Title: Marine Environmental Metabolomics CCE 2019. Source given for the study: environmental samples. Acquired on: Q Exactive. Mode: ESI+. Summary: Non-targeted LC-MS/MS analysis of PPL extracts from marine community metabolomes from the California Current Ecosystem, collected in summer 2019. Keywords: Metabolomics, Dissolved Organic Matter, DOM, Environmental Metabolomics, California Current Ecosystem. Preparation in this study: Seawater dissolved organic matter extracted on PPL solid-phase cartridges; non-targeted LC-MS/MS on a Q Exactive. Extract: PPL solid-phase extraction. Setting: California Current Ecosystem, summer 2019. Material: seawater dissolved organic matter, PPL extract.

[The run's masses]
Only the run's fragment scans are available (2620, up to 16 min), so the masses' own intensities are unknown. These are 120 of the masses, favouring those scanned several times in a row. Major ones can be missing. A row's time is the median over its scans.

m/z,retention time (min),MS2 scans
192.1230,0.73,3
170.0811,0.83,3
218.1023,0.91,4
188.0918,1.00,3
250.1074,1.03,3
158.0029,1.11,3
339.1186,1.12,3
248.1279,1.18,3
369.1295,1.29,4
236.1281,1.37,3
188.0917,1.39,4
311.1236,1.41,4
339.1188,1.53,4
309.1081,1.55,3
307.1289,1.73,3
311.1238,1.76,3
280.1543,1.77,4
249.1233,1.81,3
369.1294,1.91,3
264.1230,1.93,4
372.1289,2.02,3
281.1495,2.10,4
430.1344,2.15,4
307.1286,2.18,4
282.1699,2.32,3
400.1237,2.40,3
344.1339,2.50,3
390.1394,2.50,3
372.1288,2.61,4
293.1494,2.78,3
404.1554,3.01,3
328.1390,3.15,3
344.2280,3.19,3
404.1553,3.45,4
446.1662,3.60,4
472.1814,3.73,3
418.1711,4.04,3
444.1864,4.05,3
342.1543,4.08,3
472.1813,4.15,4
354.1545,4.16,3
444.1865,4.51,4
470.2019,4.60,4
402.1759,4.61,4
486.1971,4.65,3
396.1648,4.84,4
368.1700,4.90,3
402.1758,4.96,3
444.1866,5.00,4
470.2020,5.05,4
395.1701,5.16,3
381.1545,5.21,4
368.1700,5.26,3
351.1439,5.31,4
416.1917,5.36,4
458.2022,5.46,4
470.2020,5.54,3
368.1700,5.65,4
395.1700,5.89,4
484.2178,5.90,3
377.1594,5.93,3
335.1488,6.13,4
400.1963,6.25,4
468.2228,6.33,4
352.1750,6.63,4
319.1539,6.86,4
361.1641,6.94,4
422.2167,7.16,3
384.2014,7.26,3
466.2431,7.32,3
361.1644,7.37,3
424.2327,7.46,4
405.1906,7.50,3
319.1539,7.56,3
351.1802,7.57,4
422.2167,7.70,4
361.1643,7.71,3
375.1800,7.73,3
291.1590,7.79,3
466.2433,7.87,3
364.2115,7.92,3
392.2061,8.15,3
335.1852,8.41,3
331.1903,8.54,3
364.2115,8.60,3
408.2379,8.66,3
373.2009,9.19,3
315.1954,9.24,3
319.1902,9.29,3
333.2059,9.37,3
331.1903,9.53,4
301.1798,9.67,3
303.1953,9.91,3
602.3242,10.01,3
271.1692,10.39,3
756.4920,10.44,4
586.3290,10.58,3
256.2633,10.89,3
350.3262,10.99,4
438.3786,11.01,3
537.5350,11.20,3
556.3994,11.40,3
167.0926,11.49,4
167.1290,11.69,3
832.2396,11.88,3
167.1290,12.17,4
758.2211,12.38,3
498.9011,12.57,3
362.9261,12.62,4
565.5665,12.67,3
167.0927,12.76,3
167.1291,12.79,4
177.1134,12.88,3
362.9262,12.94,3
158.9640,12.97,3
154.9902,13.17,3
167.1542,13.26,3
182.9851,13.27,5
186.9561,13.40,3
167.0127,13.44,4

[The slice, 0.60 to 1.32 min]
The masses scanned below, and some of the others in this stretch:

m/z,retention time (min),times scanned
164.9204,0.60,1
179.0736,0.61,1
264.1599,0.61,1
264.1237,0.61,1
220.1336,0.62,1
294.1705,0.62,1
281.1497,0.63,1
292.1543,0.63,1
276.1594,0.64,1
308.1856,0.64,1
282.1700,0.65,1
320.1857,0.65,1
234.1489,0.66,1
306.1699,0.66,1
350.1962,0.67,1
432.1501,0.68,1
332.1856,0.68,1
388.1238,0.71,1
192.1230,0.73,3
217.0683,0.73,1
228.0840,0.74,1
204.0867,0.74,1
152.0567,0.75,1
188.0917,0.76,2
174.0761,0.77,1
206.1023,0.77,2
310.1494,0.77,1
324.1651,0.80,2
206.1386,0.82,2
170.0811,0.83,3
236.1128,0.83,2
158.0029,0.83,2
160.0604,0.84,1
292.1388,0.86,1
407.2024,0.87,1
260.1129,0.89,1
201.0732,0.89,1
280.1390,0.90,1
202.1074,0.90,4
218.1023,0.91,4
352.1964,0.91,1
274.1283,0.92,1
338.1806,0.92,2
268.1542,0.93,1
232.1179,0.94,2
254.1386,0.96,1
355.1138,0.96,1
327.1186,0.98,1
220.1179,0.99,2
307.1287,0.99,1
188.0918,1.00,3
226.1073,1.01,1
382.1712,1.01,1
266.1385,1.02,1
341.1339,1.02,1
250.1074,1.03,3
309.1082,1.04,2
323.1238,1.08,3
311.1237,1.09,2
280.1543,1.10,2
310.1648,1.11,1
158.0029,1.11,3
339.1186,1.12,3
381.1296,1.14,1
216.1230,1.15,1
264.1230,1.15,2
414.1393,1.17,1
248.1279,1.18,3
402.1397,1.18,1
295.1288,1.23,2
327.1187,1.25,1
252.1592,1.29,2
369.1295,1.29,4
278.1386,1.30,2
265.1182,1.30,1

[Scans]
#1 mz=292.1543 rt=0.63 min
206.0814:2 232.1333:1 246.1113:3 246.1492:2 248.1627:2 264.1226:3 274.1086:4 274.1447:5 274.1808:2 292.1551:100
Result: Composition C16H22NO4+; not identified further. (p = 0.98).
Peaks:
206.0814 C11H12NO3+ (C5H10O lost)
232.1333 C14H18NO2+ (C2H4O2 lost)
246.1492 C15H20NO2+ (CH2O2 lost)
274.1447 C16H20NO3+ (H2O lost)
292.1551 C16H22NO4+ precursor

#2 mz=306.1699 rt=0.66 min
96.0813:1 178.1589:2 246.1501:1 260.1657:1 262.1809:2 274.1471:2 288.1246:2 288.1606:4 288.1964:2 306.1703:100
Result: Composition C17H24NO4+; not identified further. (p = 0.91).
Peaks:
96.0813 C6H10N+
178.1589 C12H20N+
246.1501 C15H20NO2+ (C2H4O2 lost)
260.1657 C16H22NO2+ (CH2O2 lost)
262.1809 C16H24NO2+ (CO2 lost)
288.1606 C17H22NO3+ (H2O lost)
306.1703 C17H24NO4+ precursor

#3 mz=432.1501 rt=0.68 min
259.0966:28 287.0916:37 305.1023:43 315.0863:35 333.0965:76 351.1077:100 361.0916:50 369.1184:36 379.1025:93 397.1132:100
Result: C18H26NO11+; most likely C18H22O11 as [M+NH4]+. No structure assigned. (p = 0.94).
Peaks:
259.0966 C15H15O4+
287.0916 C16H15O5+
305.1023 C16H17O6+
315.0863 C17H15O6+
333.0965 C17H17O7+
351.1077 C17H19O8+
361.0916 C18H17O8+
369.1184 C17H21O9+ (CH5NO2 lost)
379.1025 C18H19O9+ (2 H2O + NH3 lost)
397.1132 C18H21O10+ (H2O + NH3 lost)

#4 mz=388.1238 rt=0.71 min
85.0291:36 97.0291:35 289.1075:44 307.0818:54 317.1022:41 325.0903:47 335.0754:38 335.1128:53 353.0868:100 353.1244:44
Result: C16H22NO10+; most likely C16H18O10 as [M+NH4]+. No structure assigned. (p = 0.93).
Peaks:
85.0291 C4H5O2+
97.0291 C5H5O2+
307.0818 C15H15O7+
353.0868 C16H17O9+ (H2O + NH3 lost)

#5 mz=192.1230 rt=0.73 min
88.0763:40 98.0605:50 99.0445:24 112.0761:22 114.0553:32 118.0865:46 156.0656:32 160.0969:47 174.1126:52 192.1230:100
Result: C8H18NO4+; most likely C8H17NO4 as [M+H]+. No structure assigned. (p = 0.90).
Peaks:
88.0763 C4H10NO+
98.0605 C5H8NO+
99.0445 C5H7O2+
112.0761 C6H10NO+
114.0553 C5H8NO2+
118.0865 C5H12NO2+ (C3H6O2 lost)
160.0969 C7H14NO3+ (CH4O lost)
174.1126 C8H16NO3+ (H2O lost)
192.1230 C8H18NO4+ precursor

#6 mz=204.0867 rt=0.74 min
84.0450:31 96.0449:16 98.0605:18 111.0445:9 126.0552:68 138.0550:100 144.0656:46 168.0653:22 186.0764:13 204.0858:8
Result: Composition C8H14NO5+; not identified further. May be an in-source fragment. (p = 1.00).
Peaks:
84.0450 C4H6NO+
96.0449 C5H6NO+
98.0605 C5H8NO+
111.0445 C6H7O2+ (C2H7NO3 lost)
126.0552 C6H8NO2+ (C2H6O3 lost)
138.0550 C7H8NO2+
144.0656 C6H10NO3+ (C2H4O2 lost)
168.0653 C8H10NO3+ (2 H2O lost)
186.0764 C8H12NO4+ (H2O lost)
204.0858 C8H14NO5+ precursor

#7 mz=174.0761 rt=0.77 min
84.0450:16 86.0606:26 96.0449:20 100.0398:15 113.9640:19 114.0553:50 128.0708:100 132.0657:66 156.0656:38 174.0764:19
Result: Composition C7H12NO4+; not identified further. (p = 1.00).
Peaks:
84.0450 C4H6NO+ (C3H6O3 lost)
86.0606 C4H8NO+ (C3H4O3 lost)
96.0449 C5H6NO+ (C2H6O3 lost)
100.0398 C4H6NO2+ (C3H6O2 lost)
114.0553 C5H8NO2+ (C2H4O2 lost)
128.0708 C6H10NO2+ (CH2O2 lost)
132.0657 C5H10NO3+ (C2H2O lost)
156.0656 C7H10NO3+ (H2O lost)
174.0764 C7H12NO4+ precursor

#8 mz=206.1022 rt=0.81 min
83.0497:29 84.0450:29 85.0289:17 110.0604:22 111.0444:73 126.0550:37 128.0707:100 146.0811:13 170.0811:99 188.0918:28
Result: C8H16NO5+; most likely C8H15NO5 as [M+H]+. No structure assigned. (p = 0.95).
Peaks:
83.0497 C5H7O+
84.0450 C4H6NO+
85.0289 C4H5O2+
110.0604 C6H8NO+
111.0444 C6H7O2+
126.0550 C6H8NO2+
128.0707 C6H10NO2+ (C2H6O3 lost)
146.0811 C6H12NO3+ (C2H4O2 lost)
170.0811 C8H12NO3+ (2 H2O lost)
188.0918 C8H14NO4+ (H2O lost)

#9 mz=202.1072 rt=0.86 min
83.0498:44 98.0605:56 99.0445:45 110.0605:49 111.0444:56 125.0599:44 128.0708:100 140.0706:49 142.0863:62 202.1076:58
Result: Composition C9H16NO4+; not identified further. (p = 1.00).
Peaks:
83.0498 C5H7O+
98.0605 C5H8NO+
99.0445 C5H7O2+
110.0605 C6H8NO+ (C3H8O3 lost)
111.0444 C6H7O2+ (C3H9NO2 lost)
125.0599 C7H9O2+ (C2H7NO2 lost)
128.0708 C6H10NO2+ (C3H6O2 lost)
140.0706 C7H10NO2+ (C2H6O2 lost)
142.0863 C7H12NO2+ (C2H4O2 lost)
202.1076 C9H16NO4+ precursor

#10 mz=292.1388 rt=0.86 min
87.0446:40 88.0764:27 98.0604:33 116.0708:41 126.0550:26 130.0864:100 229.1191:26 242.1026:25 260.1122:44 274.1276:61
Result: Composition C12H22NO7+; not identified further. (p = 0.99).
Peaks:
87.0446 C4H7O2+
88.0764 C4H10NO+
98.0604 C5H8NO+
116.0708 C5H10NO2+
126.0550 C6H8NO2+
130.0864 C6H12NO2+
242.1026 C11H16NO5+

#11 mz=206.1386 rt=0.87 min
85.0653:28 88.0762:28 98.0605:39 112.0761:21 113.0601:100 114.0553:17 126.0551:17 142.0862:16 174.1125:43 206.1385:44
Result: Composition C9H20NO4+; not identified further. (p = 1.00).
Peaks:
85.0653 C5H9O+
88.0762 C4H10NO+
98.0605 C5H8NO+
112.0761 C6H10NO+
113.0601 C6H9O2+
126.0551 C6H8NO2+
142.0862 C7H12NO2+
174.1125 C8H16NO3+ (CH4O lost)
206.1385 C9H20NO4+ precursor

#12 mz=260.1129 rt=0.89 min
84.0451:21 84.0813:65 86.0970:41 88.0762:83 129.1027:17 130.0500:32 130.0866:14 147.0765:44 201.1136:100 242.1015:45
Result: Ion formula probably C11H18NO6+. (p = 0.82).
Peaks:
84.0451 C4H6NO+
84.0813 C5H10N+
86.0970 C5H12N+
88.0762 C4H10NO+
130.0500 C5H8NO3+
130.0866 C6H12NO2+
201.1136 C10H17O4+ (CHNO2 lost)

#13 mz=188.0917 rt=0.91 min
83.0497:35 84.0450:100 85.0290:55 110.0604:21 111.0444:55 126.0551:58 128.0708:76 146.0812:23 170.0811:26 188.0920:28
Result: Composition C8H14NO4+; not identified further. (p = 1.00). Likely class: Organooxygen compounds. May be an in-source fragment.
Peaks:
83.0497 C5H7O+
84.0450 C4H6NO+
85.0290 C4H5O2+
110.0604 C6H8NO+ (C2H6O3 lost)
111.0444 C6H7O2+ (C2H7NO2 lost)
126.0551 C6H8NO2+ (C2H6O2 lost)
128.0708 C6H10NO2+ (C2H4O2 lost)
146.0812 C6H12NO3+ (C2H2O lost)
170.0811 C8H12NO3+ (H2O lost)
188.0920 C8H14NO4+ precursor

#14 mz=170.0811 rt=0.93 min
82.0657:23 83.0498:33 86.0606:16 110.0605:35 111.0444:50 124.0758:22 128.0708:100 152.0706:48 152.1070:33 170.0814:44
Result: Appears at about the same time as scan 8, and together they fit one molecule, C8H15NO5, as [M+H]+ there and [M+H-2H2O]+ here. That would make the ion C8H12NO3+.
Peaks:
82.0657 C5H8N+ (C3H4O3 lost)
83.0498 C5H7O+ (C3H5NO2 lost)
86.0606 C4H8NO+ (C4H4O2 lost)
110.0605 C6H8NO+ (C2H4O2 lost)
111.0444 C6H7O2+ (C2H5NO lost)
124.0758 C7H10NO+ (CH2O2 lost)
128.0708 C6H10NO2+ (C2H2O lost)
152.0706 C8H10NO2+ (H2O lost)
170.0814 C8H12NO3+ precursor

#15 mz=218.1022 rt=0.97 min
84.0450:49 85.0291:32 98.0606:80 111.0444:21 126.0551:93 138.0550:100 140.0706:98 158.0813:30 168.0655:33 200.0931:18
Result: Composition C9H16NO5+; not identified further. (p = 1.00).
Peaks:
84.0450 C4H6NO+
85.0291 C4H5O2+
98.0606 C5H8NO+
111.0444 C6H7O2+
126.0551 C6H8NO2+ (C3H8O3 lost)
138.0550 C7H8NO2+
140.0706 C7H10NO2+ (C2H6O3 lost)
158.0813 C7H12NO3+ (C2H4O2 lost)
168.0655 C8H10NO3+
200.0931 C9H14NO4+ (H2O lost)

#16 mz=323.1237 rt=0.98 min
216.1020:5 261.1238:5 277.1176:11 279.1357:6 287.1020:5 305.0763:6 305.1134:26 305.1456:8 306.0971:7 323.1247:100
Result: Composition C15H19N2O6+; not identified further. (p = 0.99).
Peaks:
216.1020 C13H14NO2+
261.1238 C14H17N2O3+ (CH2O3 lost)
279.1357 C14H19N2O4+ (CO2 lost)
305.1134 C15H17N2O5+ (H2O lost)
306.0971 C15H16NO6+ (NH3 lost)
323.1247 C15H19N2O6+ precursor

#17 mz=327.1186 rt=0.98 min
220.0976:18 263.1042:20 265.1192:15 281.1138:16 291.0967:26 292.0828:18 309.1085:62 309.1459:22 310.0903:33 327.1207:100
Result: Composition C14H19N2O7+; not identified further. (p = 0.99).
Peaks:
220.0976 C12H14NO3+
263.1042 C13H15N2O4+ (CH2O2 + H2O lost)
265.1192 C13H17N2O4+ (CH2O3 lost)
281.1138 C13H17N2O5+ (CH2O2 lost)
292.0828 C14H14NO6+ (H2O + NH3 lost)
309.1085 C14H17N2O6+ (H2O lost)
327.1207 C14H19N2O7+ precursor

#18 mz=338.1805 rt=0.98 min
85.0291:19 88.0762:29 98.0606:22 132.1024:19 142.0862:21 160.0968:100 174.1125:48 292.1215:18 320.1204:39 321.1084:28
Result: C14H28NO8+; most likely C14H27NO8 as [M+H]+. No structure assigned. (p = 0.97). Likely class: Organooxygen compounds.
Peaks:
85.0291 C4H5O2+
88.0762 C4H10NO+
98.0606 C5H8NO+
132.1024 C6H14NO2+
142.0862 C7H12NO2+
160.0968 C7H14NO3+
174.1125 C8H16NO3+

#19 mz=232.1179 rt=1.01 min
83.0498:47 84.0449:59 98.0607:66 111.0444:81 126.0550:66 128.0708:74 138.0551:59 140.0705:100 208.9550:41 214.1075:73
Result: Composition C10H18NO5+; not identified further. (p = 0.98).
Peaks:
83.0498 C5H7O+
84.0449 C4H6NO+
98.0607 C5H8NO+
111.0444 C6H7O2+
126.0550 C6H8NO2+
128.0708 C6H10NO2+
138.0551 C7H8NO2+
140.0705 C7H10NO2+ (C3H8O3 lost)
214.1075 C10H16NO4+ (H2O lost)

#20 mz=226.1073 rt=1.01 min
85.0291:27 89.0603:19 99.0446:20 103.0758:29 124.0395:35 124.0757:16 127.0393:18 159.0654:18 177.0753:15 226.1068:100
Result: C11H16NO4+ fits the precursor's mass; [M+H]+ of C11H15NO4. Structure not assigned.
Peaks:
85.0291 C4H5O2+
89.0603 C4H9O2+
99.0446 C5H7O2+
103.0758 C5H11O2+
124.0395 C6H6NO2+
124.0757 C7H10NO+
127.0393 C6H7O3+ (C5H9NO lost)
159.0654 C7H11O4+ (C4H5N lost)
226.1068 C11H16NO4+ precursor

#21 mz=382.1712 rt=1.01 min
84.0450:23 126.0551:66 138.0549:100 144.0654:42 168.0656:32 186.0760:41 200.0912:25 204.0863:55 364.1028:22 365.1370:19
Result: C15H28NO10+; most likely C15H27NO10 as [M+H]+. No structure assigned. (p = 0.98). Likely class: Organooxygen compounds.
Peaks:
84.0450 C4H6NO+
126.0551 C6H8NO2+
138.0549 C7H8NO2+
144.0654 C6H10NO3+
168.0656 C8H10NO3+
186.0760 C8H12NO4+
204.0863 C8H14NO5+

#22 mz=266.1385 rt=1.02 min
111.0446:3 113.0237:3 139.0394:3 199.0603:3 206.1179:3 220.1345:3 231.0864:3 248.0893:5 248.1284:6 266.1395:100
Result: Composition C14H20NO4+; not identified further. (p = 0.99).
Peaks:
111.0446 C6H7O2+
113.0237 C5H5O3+
139.0394 C7H7O3+
206.1179 C12H16NO2+ (C2H4O2 lost)
220.1345 C13H18NO2+ (CH2O2 lost)
248.1284 C14H18NO3+ (H2O lost)
266.1395 C14H20NO4+ precursor

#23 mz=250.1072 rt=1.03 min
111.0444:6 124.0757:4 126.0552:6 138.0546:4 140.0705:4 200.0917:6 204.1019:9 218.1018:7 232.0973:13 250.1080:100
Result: Composition C13H16NO4+; not identified further. (p = 0.99).
Peaks:
111.0444 C6H7O2+
124.0757 C7H10NO+
126.0552 C6H8NO2+
138.0546 C7H8NO2+
140.0705 C7H10NO2+
200.0917 C9H14NO4+ (C4H2 lost)
204.1019 C12H14NO2+ (CH2O2 lost)
232.0973 C13H14NO3+ (H2O lost)
250.1080 C13H16NO4+ precursor

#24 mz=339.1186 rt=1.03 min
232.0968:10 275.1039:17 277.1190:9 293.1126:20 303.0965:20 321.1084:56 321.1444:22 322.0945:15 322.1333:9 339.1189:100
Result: Composition C15H19N2O7+; not identified further. (p = 0.97).
Peaks:
232.0968 C13H14NO3+
275.1039 C14H15N2O4+ (CH2O2 + H2O lost)
277.1190 C14H17N2O4+ (CH2O3 lost)
321.1084 C15H17N2O6+ (H2O lost)
339.1189 C15H19N2O7+ precursor

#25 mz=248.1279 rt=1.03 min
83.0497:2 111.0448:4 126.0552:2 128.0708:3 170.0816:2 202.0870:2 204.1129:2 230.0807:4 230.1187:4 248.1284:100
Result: Composition C14H18NO3+; not identified further. (p = 0.99).
Peaks:
83.0497 C5H7O+
111.0448 C6H7O2+
126.0552 C6H8NO2+
128.0708 C6H10NO2+
170.0816 C8H12NO3+ (C6H6 lost)
202.0870 C12H12NO2+ (C2H6O lost)
230.1187 C14H16NO2+ (H2O lost)
248.1284 C14H18NO3+ precursor

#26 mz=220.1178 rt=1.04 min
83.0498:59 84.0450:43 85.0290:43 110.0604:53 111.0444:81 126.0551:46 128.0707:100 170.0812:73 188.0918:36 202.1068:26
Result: C9H18NO5+; most likely C9H17NO5 as [M+H]+. No structure assigned. (p = 0.99). Likely class: Organooxygen compounds.
Peaks:
83.0498 C5H7O+
84.0450 C4H6NO+
85.0290 C4H5O2+
110.0604 C6H8NO+
111.0444 C6H7O2+
126.0551 C6H8NO2+
128.0707 C6H10NO2+ (C3H8O3 lost)
170.0812 C8H12NO3+
188.0918 C8H14NO4+ (CH4O lost)

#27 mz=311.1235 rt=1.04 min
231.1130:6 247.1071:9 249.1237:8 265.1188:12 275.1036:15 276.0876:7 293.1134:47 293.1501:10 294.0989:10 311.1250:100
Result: C14H19N2O6+; most likely C14H18N2O6 as [M+H]+. No structure assigned. (p = 0.86).
Peaks:
231.1130 C13H15N2O2+ (CH4O4 lost)
249.1237 C13H17N2O3+ (CH2O3 lost)
265.1188 C13H17N2O4+ (CH2O2 lost)
275.1036 C14H15N2O4+ (2 H2O lost)
276.0876 C14H14NO5+ (H2O + NH3 lost)
293.1134 C14H17N2O5+ (H2O lost)
294.0989 C14H16NO6+ (NH3 lost)
311.1250 C14H19N2O6+ precursor

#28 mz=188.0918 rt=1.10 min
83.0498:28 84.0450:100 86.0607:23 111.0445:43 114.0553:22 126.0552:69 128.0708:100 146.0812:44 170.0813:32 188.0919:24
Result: Composition C8H14NO4+; not identified further. (p = 1.00). Likely class: Organooxygen compounds. May be an in-source fragment.
Peaks:
83.0498 C5H7O+
84.0450 C4H6NO+
86.0607 C4H8NO+
111.0445 C6H7O2+ (C2H7NO2 lost)
114.0553 C5H8NO2+ (C3H6O2 lost)
126.0552 C6H8NO2+ (C2H6O2 lost)
128.0708 C6H10NO2+ (C2H4O2 lost)
146.0812 C6H12NO3+ (C2H2O lost)
170.0813 C8H12NO3+ (H2O lost)
188.0919 C8H14NO4+ precursor

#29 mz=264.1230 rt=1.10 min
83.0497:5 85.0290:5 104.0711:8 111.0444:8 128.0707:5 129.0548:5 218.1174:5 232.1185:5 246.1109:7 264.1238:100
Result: Composition C14H18NO4+; not identified further. (p = 1.00).
Peaks:
83.0497 C5H7O+
85.0290 C4H5O2+
104.0711 C4H10NO2+
111.0444 C6H7O2+
128.0707 C6H10NO2+
129.0548 C6H9O3+
218.1174 C13H16NO2+ (CH2O2 lost)
264.1238 C14H18NO4+ precursor

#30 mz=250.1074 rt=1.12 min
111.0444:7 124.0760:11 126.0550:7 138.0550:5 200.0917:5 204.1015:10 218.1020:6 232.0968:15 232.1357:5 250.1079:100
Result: Composition C13H16NO4+; not identified further. (p = 0.99).
Peaks:
111.0444 C6H7O2+
124.0760 C7H10NO+
126.0550 C6H8NO2+
138.0550 C7H8NO2+
200.0917 C9H14NO4+ (C4H2 lost)
232.0968 C13H14NO3+ (H2O lost)
250.1079 C13H16NO4+ precursor

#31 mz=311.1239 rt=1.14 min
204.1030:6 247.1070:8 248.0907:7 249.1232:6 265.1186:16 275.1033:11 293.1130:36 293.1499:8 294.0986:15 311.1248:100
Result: C14H19N2O6+; most likely C14H18N2O6 as [M+H]+. No structure assigned. (p = 0.86).
Peaks:
204.1030 C12H14NO2+
249.1232 C13H17N2O3+ (CH2O3 lost)
265.1186 C13H17N2O4+ (CH2O2 lost)
275.1033 C14H15N2O4+ (2 H2O lost)
293.1130 C14H17N2O5+ (H2O lost)
294.0986 C14H16NO6+ (NH3 lost)
311.1248 C14H19N2O6+ precursor

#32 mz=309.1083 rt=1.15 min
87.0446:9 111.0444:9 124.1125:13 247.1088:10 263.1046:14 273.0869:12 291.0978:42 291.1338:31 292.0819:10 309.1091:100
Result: Composition C14H17N2O6+; not identified further. (p = 0.99).
Peaks:
87.0446 C4H7O2+
111.0444 C6H7O2+
124.1125 C8H14N+
247.1088 C13H15N2O3+ (CH2O3 lost)
273.0869 C14H13N2O4+ (2 H2O lost)
291.0978 C14H15N2O5+ (H2O lost)
292.0819 C14H14NO6+ (NH3 lost)
309.1091 C14H17N2O6+ precursor
Candidates for C14H16N2O6 [M+H]+, with the chance of each:
Indicaxanthin, O=C([O-])C1=CC(=CC=[N+]2CCCC2C(=O)O)CC(C(=O)O)N1, p=0.12
something else, p=0.88

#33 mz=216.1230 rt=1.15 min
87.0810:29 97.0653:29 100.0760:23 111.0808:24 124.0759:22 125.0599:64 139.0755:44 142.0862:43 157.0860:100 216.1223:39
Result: Composition C10H18NO4+; not identified further. (p = 1.00).
Peaks:
87.0810 C5H11O+
97.0653 C6H9O+
100.0760 C5H10NO+
111.0808 C7H11O+
124.0759 C7H10NO+ (C3H8O3 lost)
125.0599 C7H9O2+ (C3H9NO2 lost)
139.0755 C8H11O2+ (C2H7NO2 lost)
142.0862 C7H12NO2+ (C3H6O2 lost)
157.0860 C8H13O3+ (C2H5NO lost)
216.1223 C10H18NO4+ precursor

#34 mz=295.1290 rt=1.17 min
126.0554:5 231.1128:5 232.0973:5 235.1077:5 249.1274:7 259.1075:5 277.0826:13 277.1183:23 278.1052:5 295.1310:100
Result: Composition C14H19N2O5+; not identified further. (p = 1.00).
Peaks:
126.0554 C6H8NO2+
231.1128 C13H15N2O2+ (CH2O2 + H2O lost)
232.0973 C13H14NO3+ (CH5NO2 lost)
235.1077 C12H15N2O3+ (C2H4O2 lost)
259.1075 C14H15N2O3+ (2 H2O lost)
277.1183 C14H17N2O4+ (H2O lost)
295.1310 C14H19N2O5+ precursor

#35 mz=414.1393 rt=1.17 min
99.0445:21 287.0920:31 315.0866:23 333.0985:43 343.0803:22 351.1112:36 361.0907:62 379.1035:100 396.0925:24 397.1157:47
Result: C18H24NO10+; most likely C18H20O10 as [M+NH4]+. No structure assigned. (p = 0.95).
Peaks:
99.0445 C5H7O2+
287.0920 C16H15O5+
315.0866 C17H15O6+
333.0985 C17H17O7+
379.1035 C18H19O9+ (H2O + NH3 lost)
397.1157 C18H21O10+ (NH3 lost)

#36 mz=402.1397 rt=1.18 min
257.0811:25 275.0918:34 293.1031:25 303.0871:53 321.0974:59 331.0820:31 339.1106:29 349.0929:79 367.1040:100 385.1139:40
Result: C17H24NO10+; most likely C17H20O10 as [M+NH4]+. No structure assigned. (p = 0.96).
Peaks:
257.0811 C15H13O4+
275.0918 C15H15O5+
293.1031 C15H17O6+
303.0871 C16H15O6+
321.0974 C16H17O7+
331.0820 C17H15O7+
349.0929 C17H17O8+ (2 H2O + NH3 lost)
367.1040 C17H19O9+ (H2O + NH3 lost)
385.1139 C17H21O10+ (NH3 lost)

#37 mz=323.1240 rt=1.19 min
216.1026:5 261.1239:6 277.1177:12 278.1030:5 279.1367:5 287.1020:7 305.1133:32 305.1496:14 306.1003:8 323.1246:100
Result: Composition C15H19N2O6+; not identified further. (p = 0.99).
Peaks:
216.1026 C13H14NO2+
261.1239 C14H17N2O3+ (CH2O3 lost)
278.1030 C14H16NO5+ (CH3NO lost)
305.1133 C15H17N2O5+ (H2O lost)
323.1246 C15H19N2O6+ precursor

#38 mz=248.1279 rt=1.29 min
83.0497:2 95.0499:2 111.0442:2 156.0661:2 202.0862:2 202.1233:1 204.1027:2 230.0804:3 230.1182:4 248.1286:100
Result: Composition C14H18NO3+; not identified further. (p = 0.99).
Peaks:
83.0497 C5H7O+
95.0499 C6H7O+
111.0442 C6H7O2+
156.0661 C7H10NO3+ (C7H8 lost)
202.0862 C12H12NO2+ (C2H6O lost)
202.1233 C13H16NO+ (CH2O2 lost)
204.1027 C12H14NO2+ (C2H4O lost)
230.1182 C14H16NO2+ (H2O lost)
248.1286 C14H18NO3+ precursor

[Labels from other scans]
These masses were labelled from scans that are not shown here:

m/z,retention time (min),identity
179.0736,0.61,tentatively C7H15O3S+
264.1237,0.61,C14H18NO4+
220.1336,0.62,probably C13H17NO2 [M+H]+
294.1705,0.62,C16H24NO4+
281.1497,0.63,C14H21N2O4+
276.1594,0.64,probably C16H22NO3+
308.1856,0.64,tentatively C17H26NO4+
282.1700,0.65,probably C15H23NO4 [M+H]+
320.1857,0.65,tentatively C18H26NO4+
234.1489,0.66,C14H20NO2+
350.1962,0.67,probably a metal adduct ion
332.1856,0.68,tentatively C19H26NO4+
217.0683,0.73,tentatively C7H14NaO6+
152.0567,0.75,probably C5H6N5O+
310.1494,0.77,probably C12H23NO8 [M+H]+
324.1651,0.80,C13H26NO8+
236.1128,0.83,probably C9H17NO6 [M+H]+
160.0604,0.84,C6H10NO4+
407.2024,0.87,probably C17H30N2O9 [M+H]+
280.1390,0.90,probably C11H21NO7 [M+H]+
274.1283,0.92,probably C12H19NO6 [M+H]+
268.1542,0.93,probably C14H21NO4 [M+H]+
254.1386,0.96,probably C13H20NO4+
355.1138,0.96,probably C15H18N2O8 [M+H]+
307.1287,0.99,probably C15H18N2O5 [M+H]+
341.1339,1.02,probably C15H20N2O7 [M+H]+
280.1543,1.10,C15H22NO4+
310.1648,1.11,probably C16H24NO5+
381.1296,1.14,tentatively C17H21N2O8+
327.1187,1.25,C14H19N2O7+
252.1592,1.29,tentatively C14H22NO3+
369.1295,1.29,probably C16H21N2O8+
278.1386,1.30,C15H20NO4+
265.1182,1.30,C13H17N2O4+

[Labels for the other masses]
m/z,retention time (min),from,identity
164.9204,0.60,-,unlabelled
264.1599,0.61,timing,probably [M+H-H2O]+ of the molecule that gives 282.1700 (C15H23NO4)
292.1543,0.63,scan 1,C16H22NO4+
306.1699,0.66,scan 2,C17H24NO4+
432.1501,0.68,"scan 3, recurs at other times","probably C18H22O11 [M+NH4]+ (perhaps background, or a peak's tail)"
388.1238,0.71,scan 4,probably C16H18O10 [M+NH4]+
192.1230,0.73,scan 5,probably C8H17NO4 [M+H]+
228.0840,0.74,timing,probably [M+Na]+ of the molecule that gives 206.1023 (C8H15NO5)
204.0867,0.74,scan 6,C8H14NO5+
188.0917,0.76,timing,probably [M+H-H2O]+ of the molecule that gives 206.1023 (C8H15NO5)
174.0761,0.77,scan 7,C7H12NO4+
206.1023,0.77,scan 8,probably C8H15NO5 [M+H]+
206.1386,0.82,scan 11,C9H20NO4+
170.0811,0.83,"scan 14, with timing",probably [M+H-2H2O]+ of the molecule that gives 206.1023 (C8H15NO5)
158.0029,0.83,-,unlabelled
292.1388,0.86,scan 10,C12H22NO7+
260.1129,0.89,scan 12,tentatively C11H18NO6+
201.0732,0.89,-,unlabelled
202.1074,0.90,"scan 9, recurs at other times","C9H16NO4+ (perhaps background, or a peak's tail)"
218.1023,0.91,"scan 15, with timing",probably [M+H-H2O]+ of the molecule that gives 236.1128 (C9H17NO6)
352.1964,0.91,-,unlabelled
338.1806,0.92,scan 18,probably C14H27NO8 [M+H]+
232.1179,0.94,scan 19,C10H18NO5+
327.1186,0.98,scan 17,C14H19N2O7+
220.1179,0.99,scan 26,probably C9H17NO5 [M+H]+
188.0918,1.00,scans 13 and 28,C8H14NO4+
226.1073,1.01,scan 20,probably C11H15NO4 [M+H]+
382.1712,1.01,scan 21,probably C15H27NO10 [M+H]+
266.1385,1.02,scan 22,C14H20NO4+
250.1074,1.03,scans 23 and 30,C13H16NO4+
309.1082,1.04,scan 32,C14H17N2O6+
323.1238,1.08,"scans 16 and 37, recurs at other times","C15H19N2O6+ (perhaps background, or a peak's tail)"
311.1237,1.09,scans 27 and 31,probably C14H18N2O6 [M+H]+
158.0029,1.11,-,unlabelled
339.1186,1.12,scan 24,C15H19N2O7+
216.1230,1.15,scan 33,C10H18NO4+
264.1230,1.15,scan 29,C14H18NO4+
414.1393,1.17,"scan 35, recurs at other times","probably C18H20O10 [M+NH4]+ (perhaps background, or a peak's tail)"
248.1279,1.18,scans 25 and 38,C14H18NO3+
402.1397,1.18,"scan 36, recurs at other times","probably C17H20O10 [M+NH4]+ (perhaps background, or a peak's tail)"
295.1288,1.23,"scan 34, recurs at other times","C14H19N2O5+ (perhaps background, or a peak's tail)"

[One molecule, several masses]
- At 0.65 min, 2 masses probably come from one molecule, C15H23NO4: 282.1700 [M+H]+ and 264.1599 [M+H-H2O]+.
- At 0.77 min, 4 masses probably come from one molecule, C8H15NO5: 206.1023 [M+H]+, 228.0840 [M+Na]+, 188.0917 [M+H-H2O]+ and 170.0811 [M+H-2H2O]+.
- At 0.83 min, 2 masses probably come from one molecule, C9H17NO6: 236.1128 [M+H]+ and 218.1023 [M+H-H2O]+.